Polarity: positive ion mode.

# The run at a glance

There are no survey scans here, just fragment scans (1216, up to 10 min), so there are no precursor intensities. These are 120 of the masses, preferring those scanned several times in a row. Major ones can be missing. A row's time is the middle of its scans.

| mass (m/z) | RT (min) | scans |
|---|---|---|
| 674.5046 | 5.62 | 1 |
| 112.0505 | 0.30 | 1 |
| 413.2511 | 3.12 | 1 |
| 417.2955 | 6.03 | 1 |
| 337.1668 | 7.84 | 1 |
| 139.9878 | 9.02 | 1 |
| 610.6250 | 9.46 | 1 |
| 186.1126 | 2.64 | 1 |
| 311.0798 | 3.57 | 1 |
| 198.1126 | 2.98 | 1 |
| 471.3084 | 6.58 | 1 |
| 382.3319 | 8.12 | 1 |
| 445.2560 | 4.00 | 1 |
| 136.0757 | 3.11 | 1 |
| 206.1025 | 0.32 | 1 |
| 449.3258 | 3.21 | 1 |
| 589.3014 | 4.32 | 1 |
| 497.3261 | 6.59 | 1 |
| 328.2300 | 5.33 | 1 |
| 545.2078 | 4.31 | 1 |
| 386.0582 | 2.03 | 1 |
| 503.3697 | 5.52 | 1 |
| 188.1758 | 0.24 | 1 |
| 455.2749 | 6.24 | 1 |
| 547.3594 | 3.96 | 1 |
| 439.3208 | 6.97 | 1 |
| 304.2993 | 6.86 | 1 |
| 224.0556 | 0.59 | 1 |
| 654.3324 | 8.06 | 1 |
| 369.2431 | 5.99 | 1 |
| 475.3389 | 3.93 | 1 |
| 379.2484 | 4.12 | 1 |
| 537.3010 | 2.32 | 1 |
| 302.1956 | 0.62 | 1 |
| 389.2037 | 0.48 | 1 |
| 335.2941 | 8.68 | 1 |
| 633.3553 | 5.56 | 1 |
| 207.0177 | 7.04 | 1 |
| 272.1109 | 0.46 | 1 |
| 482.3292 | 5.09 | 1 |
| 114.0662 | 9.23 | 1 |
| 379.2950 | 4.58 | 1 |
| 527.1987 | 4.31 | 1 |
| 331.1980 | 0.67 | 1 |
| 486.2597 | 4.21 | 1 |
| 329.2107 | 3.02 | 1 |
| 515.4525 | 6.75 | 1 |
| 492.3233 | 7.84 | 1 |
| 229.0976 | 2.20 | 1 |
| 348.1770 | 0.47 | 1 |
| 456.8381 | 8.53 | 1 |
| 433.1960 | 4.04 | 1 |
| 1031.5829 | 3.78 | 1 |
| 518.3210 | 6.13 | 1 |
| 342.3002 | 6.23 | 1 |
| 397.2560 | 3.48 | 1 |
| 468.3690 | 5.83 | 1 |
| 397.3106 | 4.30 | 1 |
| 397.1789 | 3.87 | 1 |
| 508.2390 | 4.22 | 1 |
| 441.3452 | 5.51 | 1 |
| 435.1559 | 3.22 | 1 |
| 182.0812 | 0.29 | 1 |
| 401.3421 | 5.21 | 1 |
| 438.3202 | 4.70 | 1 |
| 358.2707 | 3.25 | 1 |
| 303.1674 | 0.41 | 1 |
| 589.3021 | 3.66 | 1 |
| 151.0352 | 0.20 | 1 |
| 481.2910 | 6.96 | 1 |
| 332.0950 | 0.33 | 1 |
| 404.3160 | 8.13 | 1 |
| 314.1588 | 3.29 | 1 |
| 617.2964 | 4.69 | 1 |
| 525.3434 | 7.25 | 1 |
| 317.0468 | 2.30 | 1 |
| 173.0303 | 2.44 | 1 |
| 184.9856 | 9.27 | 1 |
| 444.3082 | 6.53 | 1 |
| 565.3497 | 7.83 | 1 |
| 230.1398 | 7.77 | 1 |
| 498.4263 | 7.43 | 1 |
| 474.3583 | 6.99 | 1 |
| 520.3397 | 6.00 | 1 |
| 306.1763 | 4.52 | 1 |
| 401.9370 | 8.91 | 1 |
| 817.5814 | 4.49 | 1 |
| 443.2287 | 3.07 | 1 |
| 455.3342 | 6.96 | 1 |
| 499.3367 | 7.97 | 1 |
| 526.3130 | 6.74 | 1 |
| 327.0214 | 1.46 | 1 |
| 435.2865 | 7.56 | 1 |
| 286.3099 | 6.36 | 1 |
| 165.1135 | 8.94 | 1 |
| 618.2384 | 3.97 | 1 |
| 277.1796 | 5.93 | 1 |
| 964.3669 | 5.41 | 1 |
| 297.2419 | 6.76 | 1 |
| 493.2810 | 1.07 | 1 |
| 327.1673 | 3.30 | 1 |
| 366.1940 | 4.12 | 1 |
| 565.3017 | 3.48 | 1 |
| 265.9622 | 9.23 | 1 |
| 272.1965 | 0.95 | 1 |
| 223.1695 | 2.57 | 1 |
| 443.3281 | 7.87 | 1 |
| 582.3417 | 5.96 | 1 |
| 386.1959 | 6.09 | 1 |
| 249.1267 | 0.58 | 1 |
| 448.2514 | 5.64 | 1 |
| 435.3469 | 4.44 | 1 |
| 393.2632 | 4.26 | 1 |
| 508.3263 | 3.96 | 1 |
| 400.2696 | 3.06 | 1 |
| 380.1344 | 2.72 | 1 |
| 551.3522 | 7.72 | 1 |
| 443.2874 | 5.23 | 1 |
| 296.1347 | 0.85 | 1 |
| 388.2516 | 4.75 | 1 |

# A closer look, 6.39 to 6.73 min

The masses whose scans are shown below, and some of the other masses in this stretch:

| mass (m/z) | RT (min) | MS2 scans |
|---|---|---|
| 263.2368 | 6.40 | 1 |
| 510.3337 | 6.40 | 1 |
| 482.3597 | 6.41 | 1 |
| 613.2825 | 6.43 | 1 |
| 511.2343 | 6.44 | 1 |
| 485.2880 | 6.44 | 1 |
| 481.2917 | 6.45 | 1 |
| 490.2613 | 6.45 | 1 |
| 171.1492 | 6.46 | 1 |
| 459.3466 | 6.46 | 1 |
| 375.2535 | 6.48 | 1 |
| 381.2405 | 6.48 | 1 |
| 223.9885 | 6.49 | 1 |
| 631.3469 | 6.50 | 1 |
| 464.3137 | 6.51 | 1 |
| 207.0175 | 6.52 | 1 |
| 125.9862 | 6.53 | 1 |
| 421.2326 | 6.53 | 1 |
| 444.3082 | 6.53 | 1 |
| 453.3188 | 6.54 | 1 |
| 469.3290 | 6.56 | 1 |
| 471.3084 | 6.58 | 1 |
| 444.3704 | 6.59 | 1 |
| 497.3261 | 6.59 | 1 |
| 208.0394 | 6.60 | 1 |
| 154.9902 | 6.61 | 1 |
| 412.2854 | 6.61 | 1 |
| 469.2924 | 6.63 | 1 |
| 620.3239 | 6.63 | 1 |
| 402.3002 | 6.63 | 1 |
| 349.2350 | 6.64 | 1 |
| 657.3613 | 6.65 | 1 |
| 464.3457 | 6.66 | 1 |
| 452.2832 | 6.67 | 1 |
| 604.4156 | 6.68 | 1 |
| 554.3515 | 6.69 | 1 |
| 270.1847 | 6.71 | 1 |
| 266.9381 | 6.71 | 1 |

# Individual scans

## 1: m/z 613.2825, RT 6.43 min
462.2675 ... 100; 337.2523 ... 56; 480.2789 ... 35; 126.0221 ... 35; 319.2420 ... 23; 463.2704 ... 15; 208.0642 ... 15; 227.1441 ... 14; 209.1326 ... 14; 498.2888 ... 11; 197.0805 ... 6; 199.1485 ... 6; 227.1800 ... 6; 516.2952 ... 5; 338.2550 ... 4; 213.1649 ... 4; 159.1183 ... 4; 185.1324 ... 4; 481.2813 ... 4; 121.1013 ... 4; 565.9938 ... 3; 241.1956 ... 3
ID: Composition C26H49N2O10S2+; not identified further. Estimated probability 0.99. Class: Steroids and steroid derivatives.
Peaks: m/z 126.0221 C2H8NO3S+; m/z 197.0805 C10H13O4+; m/z 199.1485 C15H19+; m/z 208.0642 C7H14NO4S+; m/z 227.1441 C16H19O+; m/z 227.1800 C17H23+; m/z 480.2789 C22H42NO10+ loss of C4H7NS2

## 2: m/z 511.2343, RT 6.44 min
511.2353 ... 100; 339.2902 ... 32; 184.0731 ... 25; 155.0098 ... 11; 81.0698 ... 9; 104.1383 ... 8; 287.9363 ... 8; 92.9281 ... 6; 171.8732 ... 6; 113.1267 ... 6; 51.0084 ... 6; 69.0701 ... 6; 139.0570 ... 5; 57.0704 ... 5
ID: Fragments with one fitting formula: 81.0698 C6H9+, 69.0701 C5H9+, 57.0704 C4H9+. Tentative formulas, best first: C24H40NaO8S+, score 0.28. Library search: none.

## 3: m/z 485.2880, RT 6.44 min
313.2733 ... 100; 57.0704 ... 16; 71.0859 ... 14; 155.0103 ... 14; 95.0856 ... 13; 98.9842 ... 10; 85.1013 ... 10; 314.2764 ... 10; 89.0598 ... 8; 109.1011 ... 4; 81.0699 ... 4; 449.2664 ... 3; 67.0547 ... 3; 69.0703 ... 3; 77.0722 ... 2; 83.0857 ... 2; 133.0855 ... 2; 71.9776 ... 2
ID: Tentatively the lipid LPG 16:0 (C22H45O9P, [M+H]+). Estimated probability 0.67.
Peaks: m/z 57.0704 C4H9+; m/z 71.0859 C5H11+; m/z 85.1013 C6H13+; m/z 89.0598 C4H9O2+; m/z 95.0856 C7H11+; m/z 98.9842 H4O4P+; m/z 109.1011 C8H13+; m/z 155.0103 C3H8O5P+; m/z 313.2733 C19H37O3+ loss of C3H9O6P

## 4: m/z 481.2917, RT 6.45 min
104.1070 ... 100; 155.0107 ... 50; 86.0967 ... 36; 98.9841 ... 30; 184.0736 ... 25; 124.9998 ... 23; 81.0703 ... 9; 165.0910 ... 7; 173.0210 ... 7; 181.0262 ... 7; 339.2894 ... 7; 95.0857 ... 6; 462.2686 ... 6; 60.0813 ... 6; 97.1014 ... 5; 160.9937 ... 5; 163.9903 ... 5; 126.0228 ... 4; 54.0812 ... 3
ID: Fragments with one fitting formula: 104.1070 C5H14NO+, 95.0857 C7H11+, 86.0967 C5H12N+, 81.0703 C6H9+, 60.0813 C3H10N+. No formula scored well. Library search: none.

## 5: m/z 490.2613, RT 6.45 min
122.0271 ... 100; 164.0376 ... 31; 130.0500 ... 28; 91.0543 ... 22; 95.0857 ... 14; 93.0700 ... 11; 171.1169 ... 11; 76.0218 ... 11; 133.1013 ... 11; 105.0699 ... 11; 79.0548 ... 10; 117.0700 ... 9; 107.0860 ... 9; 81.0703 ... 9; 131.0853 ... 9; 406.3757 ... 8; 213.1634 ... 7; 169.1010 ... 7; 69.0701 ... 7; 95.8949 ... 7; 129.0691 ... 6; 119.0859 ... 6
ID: Tentative formulas, best first: C27H40NO5S+, score 0.64. Under C27H40NO5S+: peaks explained: 213.1634 C16H21+, 171.1169 C13H15+, 169.1010 C13H13+, 164.0376 C5H10NO3S+, 133.1013 C10H13+, 131.0853 C10H11+, 130.0500 C5H8NO3+, 129.0691 C10H9+, 122.0271 C3H8NO2S+, 119.0859 C9H11+, 117.0700 C9H9+, 107.0860 C8H11+, 105.0699 C8H9+, 95.0857 C7H11+, 93.0700 C7H9+, 91.0543 C7H7+, 81.0703 C6H9+, 79.0548 C6H7+, 76.0218 C2H6NS+, 69.0701 C5H9+. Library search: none.

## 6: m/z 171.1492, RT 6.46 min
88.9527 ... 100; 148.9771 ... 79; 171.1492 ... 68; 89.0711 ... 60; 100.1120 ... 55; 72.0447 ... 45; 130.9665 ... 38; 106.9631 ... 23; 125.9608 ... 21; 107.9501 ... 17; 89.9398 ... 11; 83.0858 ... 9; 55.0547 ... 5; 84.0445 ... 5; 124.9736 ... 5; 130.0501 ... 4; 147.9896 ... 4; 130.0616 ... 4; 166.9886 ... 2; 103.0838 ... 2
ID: Ion C9H19N2O+, likely [M+H]+ of C9H18N2O; structure open. Much of the strong signal is not assigned to this ion.

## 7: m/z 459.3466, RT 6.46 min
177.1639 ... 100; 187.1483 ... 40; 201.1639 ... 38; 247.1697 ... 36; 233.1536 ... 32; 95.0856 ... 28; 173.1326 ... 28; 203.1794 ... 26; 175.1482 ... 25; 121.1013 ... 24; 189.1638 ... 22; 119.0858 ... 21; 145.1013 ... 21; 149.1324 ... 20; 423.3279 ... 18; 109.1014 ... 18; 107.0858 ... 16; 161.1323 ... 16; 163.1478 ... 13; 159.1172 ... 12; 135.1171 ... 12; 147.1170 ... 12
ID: Ion C29H47O4+, likely [M+H]+ of C29H46O4; structure open. Estimated probability 0.98. Class: Prenol lipids.
Peaks: m/z 95.0856 C7H11+; m/z 107.0858 C8H11+; m/z 109.1014 C8H13+; m/z 119.0858 C9H11+; m/z 121.1013 C9H13+; m/z 135.1171 C10H15+; m/z 145.1013 C11H13+; m/z 147.1170 C11H15+; m/z 149.1324 C11H17+; m/z 159.1172 C12H15+; m/z 161.1323 C12H17+; m/z 163.1478 C12H19+; m/z 173.1326 C13H17+; m/z 175.1482 C13H19+; m/z 177.1639 C13H21+; m/z 187.1483 C14H19+; m/z 189.1638 C14H21+; m/z 201.1639 C15H21+; m/z 203.1794 C15H23+; m/z 233.1536 C15H21O2+; m/z 247.1697 C16H23O2+; m/z 423.3279 C29H43O2+ loss of 2 H2O

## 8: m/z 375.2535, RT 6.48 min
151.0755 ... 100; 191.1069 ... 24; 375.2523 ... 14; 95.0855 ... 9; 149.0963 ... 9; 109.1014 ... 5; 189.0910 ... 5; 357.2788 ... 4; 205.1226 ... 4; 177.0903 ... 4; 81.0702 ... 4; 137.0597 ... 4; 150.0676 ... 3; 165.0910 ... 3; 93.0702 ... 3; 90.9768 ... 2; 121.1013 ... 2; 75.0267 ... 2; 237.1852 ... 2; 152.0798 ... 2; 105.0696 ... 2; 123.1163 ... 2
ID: Tentatively CC(=CCCC1(C)CCc2cc(O)c(C)c(C)c2O1)CCCC(C)C(=O)O (C23H34O4, [M+H]+). Estimated probability 0.56.
Chance of each structure for C23H34O4 [M+H]+: CC(=CCCC1(C)CCc2cc(O)c(C)c(C)c2O1)CCCC(C)C(=O)O (56%); other (44%)
Peaks: m/z 95.0855 C7H11+; m/z 109.1014 C8H13+; m/z 149.0963 C10H13O+; m/z 151.0755 C9H11O2+; m/z 177.0903 C11H13O2+ loss of C12H22O2; m/z 189.0910 C12H13O2+ loss of C11H22O2; m/z 191.1069 C12H15O2+ loss of C11H20O2; m/z 205.1226 C13H17O2+ loss of C10H18O2; m/z 375.2523 C23H35O4+ precursor

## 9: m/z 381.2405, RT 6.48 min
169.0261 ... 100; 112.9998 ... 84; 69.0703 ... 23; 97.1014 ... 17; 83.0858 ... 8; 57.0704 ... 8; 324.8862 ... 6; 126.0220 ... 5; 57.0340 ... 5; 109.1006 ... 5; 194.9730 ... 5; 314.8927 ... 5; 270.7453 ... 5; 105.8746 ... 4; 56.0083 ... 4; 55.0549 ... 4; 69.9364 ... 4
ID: Tentative composition C18H38O6P+. This ion alone may not settle the call. Estimated probability 0.57.
Peaks: m/z 57.0340 C3H5O+; m/z 57.0704 C4H9+; m/z 69.0703 C5H9+; m/z 83.0858 C6H11+; m/z 97.1014 C7H13+; m/z 109.1006 C8H13+; m/z 112.9998 CH6O4P+; m/z 169.0261 C4H10O5P+

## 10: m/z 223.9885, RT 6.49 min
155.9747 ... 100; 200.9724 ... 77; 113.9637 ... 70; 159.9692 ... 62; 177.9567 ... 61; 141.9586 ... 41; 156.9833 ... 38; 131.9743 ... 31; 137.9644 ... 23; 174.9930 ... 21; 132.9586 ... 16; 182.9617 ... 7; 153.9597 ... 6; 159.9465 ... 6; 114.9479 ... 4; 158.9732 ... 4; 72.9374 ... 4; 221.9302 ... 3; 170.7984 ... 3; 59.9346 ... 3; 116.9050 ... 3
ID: Likely inorganic or metal-containing ion. Estimated probability 0.80.

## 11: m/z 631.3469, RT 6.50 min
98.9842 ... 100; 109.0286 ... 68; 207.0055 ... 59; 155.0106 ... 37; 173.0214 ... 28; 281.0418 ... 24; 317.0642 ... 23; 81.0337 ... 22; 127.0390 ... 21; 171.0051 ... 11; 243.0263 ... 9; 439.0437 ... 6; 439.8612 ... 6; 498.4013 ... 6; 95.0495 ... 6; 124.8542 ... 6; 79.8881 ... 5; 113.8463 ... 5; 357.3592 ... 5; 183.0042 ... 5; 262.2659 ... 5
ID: Fragments with one fitting formula: 127.0390 C6H7O3+, 109.0286 C6H5O2+, 95.0495 C6H7O+, 81.0337 C5H5O+. Tentative formulas, best first: C28H56O13P+, score 0.35. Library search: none.

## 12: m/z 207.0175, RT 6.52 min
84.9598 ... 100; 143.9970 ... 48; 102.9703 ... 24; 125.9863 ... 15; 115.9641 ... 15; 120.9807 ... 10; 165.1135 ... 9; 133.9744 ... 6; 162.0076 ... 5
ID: Likely inorganic or metal-containing ion. Estimated probability 0.80.

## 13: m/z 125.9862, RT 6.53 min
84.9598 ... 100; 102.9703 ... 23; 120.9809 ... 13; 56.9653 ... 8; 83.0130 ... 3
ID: Reads as calcium adduct ion (CaC3H4NO2+). Estimated probability 0.65.

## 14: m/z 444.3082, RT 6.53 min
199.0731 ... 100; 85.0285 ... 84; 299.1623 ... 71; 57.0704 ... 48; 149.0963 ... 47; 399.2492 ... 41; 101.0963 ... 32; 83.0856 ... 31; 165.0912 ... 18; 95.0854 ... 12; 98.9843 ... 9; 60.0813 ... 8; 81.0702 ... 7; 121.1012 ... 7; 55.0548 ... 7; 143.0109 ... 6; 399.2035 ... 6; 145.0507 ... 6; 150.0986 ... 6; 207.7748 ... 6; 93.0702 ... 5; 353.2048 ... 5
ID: Ion C20H47NO7P+, likely [M+NH4]+ of C20H43O7P; structure open. This scan alone may not settle the call. Estimated probability 0.81.
Peaks: m/z 55.0548 C4H7+; m/z 57.0704 C4H9+; m/z 81.0702 C6H9+; m/z 83.0856 C6H11+; m/z 85.0285 C4H5O2+; m/z 93.0702 C7H9+; m/z 95.0854 C7H11+; m/z 98.9843 H4O4P+; m/z 101.0963 C6H13O+; m/z 121.1012 C9H13+; m/z 143.0109 C2H8O5P+; m/z 149.0963 C10H13O+; m/z 165.0912 C10H13O2+; m/z 199.0731 C6H16O5P+; m/z 299.1623 C12H28O6P+ loss of C8H19NO; m/z 399.2492 C18H40O7P+ loss of C2H7N

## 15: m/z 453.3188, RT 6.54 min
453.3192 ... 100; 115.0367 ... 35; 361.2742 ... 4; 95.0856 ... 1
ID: Ion C24H46NaO6+, likely [M+Na]+ of C24H46O6; structure open. Estimated probability 0.95.
Peaks: m/z 115.0367 C3H8NaO3+; m/z 361.2742 C23H37O3+; m/z 453.3192 C24H46NaO6+ precursor

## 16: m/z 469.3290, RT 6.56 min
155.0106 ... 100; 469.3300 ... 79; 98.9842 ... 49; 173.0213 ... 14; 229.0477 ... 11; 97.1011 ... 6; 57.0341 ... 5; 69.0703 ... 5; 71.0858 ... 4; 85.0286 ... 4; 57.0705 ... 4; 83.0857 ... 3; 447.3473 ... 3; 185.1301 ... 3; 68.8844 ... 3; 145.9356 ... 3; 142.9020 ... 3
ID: Tentative composition C23H50O7P+. Estimated probability 0.56.
Peaks: m/z 57.0341 C3H5O+; m/z 69.0703 C5H9+; m/z 71.0858 C5H11+; m/z 85.0286 C4H5O2+; m/z 97.1011 C7H13+; m/z 98.9842 H4O4P+; m/z 155.0106 C3H8O5P+; m/z 173.0213 C3H10O6P+; m/z 229.0477 C6H14O7P+; m/z 469.3300 C23H50O7P+ precursor

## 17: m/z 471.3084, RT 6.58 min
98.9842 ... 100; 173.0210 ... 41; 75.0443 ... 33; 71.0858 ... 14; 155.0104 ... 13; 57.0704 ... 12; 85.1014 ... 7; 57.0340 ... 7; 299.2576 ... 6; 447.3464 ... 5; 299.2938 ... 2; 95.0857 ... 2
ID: Tentatively the lipid LPG O-16:0 (C22H47O8P, [M+H]+). Estimated probability 0.69.
Peaks: m/z 57.0340 C3H5O+; m/z 57.0704 C4H9+; m/z 71.0858 C5H11+; m/z 75.0443 C3H7O2+; m/z 85.1014 C6H13+; m/z 98.9842 H4O4P+; m/z 155.0104 C3H8O5P+; m/z 173.0210 C3H10O6P+; m/z 299.2576 C18H35O3+

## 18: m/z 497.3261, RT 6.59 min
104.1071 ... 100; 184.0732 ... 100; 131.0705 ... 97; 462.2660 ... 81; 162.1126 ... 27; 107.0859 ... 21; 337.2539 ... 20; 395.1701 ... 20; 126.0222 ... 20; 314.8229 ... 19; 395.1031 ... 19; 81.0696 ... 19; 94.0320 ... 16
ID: Fragments with one fitting formula: 162.1126 C7H16NO3+, 131.0705 C6H11O3+, 107.0859 C8H11+, 104.1071 C5H14NO+, 81.0696 C6H9+. No formula scored well. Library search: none.

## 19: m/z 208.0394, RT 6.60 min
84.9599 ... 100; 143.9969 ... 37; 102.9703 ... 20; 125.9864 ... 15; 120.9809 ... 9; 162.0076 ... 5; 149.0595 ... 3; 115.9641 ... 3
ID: Reads as calcium adduct ion (CaC7H10N3O2+). Estimated probability 0.80.

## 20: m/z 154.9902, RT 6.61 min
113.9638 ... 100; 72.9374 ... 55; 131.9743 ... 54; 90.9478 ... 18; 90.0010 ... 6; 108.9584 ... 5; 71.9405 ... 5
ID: Likely inorganic or metal-containing ion. Estimated probability 0.80.

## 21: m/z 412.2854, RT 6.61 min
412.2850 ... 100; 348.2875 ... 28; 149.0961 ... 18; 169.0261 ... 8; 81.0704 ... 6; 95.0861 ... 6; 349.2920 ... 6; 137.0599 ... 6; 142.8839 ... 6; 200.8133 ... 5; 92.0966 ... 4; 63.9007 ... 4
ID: Fragments with one fitting formula: 95.0861 C7H11+, 81.0704 C6H9+. No formula scored well. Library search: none.

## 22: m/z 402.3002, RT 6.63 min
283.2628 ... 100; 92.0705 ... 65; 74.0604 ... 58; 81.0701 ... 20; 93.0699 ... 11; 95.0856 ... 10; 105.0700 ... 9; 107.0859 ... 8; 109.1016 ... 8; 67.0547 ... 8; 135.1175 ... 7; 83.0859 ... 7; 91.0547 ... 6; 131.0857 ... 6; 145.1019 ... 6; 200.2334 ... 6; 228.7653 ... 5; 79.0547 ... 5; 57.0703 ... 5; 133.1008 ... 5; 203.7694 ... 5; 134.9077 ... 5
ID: Composition C25H40NO3+; not identified further. Estimated probability 1.00.
Peaks: m/z 57.0703 C4H9+; m/z 67.0547 C5H7+; m/z 74.0604 C3H8NO+; m/z 79.0547 C6H7+; m/z 81.0701 C6H9+; m/z 83.0859 C6H11+; m/z 91.0547 C7H7+; m/z 92.0705 C3H10NO2+; m/z 93.0699 C7H9+; m/z 95.0856 C7H11+; m/z 105.0700 C8H9+; m/z 107.0859 C8H11+; m/z 109.1016 C8H13+; m/z 131.0857 C10H11+; m/z 133.1008 C10H13+; m/z 135.1175 C10H15+; m/z 145.1019 C11H13+; m/z 283.2628 C18H35O2+ loss of C7H5NO

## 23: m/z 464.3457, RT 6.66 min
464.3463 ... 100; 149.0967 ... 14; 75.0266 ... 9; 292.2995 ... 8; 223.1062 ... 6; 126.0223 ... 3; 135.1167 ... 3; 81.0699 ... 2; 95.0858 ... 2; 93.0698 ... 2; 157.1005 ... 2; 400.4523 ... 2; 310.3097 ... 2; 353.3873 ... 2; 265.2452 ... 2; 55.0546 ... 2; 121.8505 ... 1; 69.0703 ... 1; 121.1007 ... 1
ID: Tentative composition C24H47N3NaO4+. This ion alone may not settle the call. Estimated probability 0.68.
Peaks: m/z 55.0546 C4H7+; m/z 69.0703 C5H9+; m/z 81.0699 C6H9+; m/z 93.0698 C7H9+; m/z 95.0858 C7H11+; m/z 121.1007 C9H13+; m/z 135.1167 C10H15+; m/z 149.0967 C10H13O+; m/z 157.1005 C12H13+; m/z 223.1062 C9H16N2NaO3+; m/z 292.2995 C20H38N+ loss of C4H9N2NaO4; m/z 310.3097 C20H40NO+ loss of C4H7N2NaO3; m/z 464.3463 C24H47N3NaO4+ precursor

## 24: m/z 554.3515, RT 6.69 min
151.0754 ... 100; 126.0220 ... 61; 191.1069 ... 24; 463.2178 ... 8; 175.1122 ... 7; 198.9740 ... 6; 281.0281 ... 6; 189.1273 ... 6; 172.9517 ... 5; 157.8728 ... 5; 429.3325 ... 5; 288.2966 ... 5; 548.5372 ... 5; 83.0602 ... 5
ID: Ion C30H52NO6S+, likely [M+H]+ of C30H51NO6S; structure open. Estimated probability 0.95. Class: Prenol lipids.
Chance of each structure for C30H51NO6S [M+H]+: Cc1c(O)cc2c(c1C)OC(C)(CCCC(C)CCCC(C)CCCC(C)C(=O)NCCS(=O)(=O)O)CC2 (in silico) (21%); other (79%)
Peaks: m/z 126.0220 C2H8NO3S+; m/z 151.0754 C9H11O2+; m/z 175.1122 C12H15O+; m/z 189.1273 C13H17O+; m/z 191.1069 C12H15O2+

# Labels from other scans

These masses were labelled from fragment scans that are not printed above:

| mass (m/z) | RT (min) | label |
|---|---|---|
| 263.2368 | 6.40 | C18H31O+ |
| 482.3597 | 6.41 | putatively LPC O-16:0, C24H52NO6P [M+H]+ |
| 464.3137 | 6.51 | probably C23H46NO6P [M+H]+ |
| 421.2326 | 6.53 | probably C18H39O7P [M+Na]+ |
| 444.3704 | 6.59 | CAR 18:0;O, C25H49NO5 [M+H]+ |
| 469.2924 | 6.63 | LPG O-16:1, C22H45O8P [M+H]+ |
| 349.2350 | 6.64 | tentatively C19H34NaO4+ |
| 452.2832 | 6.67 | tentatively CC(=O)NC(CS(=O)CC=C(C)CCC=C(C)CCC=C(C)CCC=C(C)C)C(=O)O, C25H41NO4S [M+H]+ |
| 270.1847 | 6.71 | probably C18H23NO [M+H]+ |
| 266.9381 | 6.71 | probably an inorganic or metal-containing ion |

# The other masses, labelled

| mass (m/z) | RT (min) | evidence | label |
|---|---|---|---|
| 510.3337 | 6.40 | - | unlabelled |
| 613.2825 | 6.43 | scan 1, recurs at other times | C26H49N2O10S2+ (perhaps background, or a peak's tail) |
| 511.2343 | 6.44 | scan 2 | unlabelled |
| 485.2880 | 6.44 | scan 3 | tentatively LPG 16:0, C22H45O9P [M+H]+ |
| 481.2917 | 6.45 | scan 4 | unlabelled |
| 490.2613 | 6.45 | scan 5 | unlabelled |
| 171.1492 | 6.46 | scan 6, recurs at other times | probably C9H18N2O [M+H]+ (the spectrum may be mixed) (perhaps background, or a peak's tail) |
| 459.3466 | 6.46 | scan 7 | probably C29H46O4 [M+H]+ |
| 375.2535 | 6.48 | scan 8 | tentatively CC(=CCCC1(C)CCc2cc(O)c(C)c(C)c2O1)CCCC(C)C(=O)O, C23H34O4 [M+H]+ |
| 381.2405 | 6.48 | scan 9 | tentatively C18H38O6P+ |
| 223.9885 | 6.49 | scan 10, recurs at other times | probably an inorganic or metal-containing ion (perhaps background, or a peak's tail) |
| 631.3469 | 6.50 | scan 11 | unlabelled |
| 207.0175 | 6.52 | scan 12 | probably an inorganic or metal-containing ion |
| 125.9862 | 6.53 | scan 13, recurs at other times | probably a calcium adduct ion (perhaps background, or a peak's tail) |
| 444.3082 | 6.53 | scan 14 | probably C20H43O7P [M+NH4]+ |
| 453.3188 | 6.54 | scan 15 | probably C24H46O6 [M+Na]+ |
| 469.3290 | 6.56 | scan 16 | tentatively C23H50O7P+ |
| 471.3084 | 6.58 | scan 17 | tentatively LPG O-16:0, C22H47O8P [M+H]+ |
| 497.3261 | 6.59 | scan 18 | unlabelled |
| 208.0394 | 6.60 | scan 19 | probably a calcium adduct ion |
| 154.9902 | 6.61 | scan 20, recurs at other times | probably an inorganic or metal-containing ion (perhaps background, or a peak's tail) |
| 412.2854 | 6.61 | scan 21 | unlabelled |
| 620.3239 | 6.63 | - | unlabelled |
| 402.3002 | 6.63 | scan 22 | C25H40NO3+ |
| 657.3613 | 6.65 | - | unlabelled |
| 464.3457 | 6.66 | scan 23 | tentatively C24H47N3NaO4+ |
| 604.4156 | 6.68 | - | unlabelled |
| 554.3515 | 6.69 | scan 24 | probably C30H51NO6S [M+H]+ |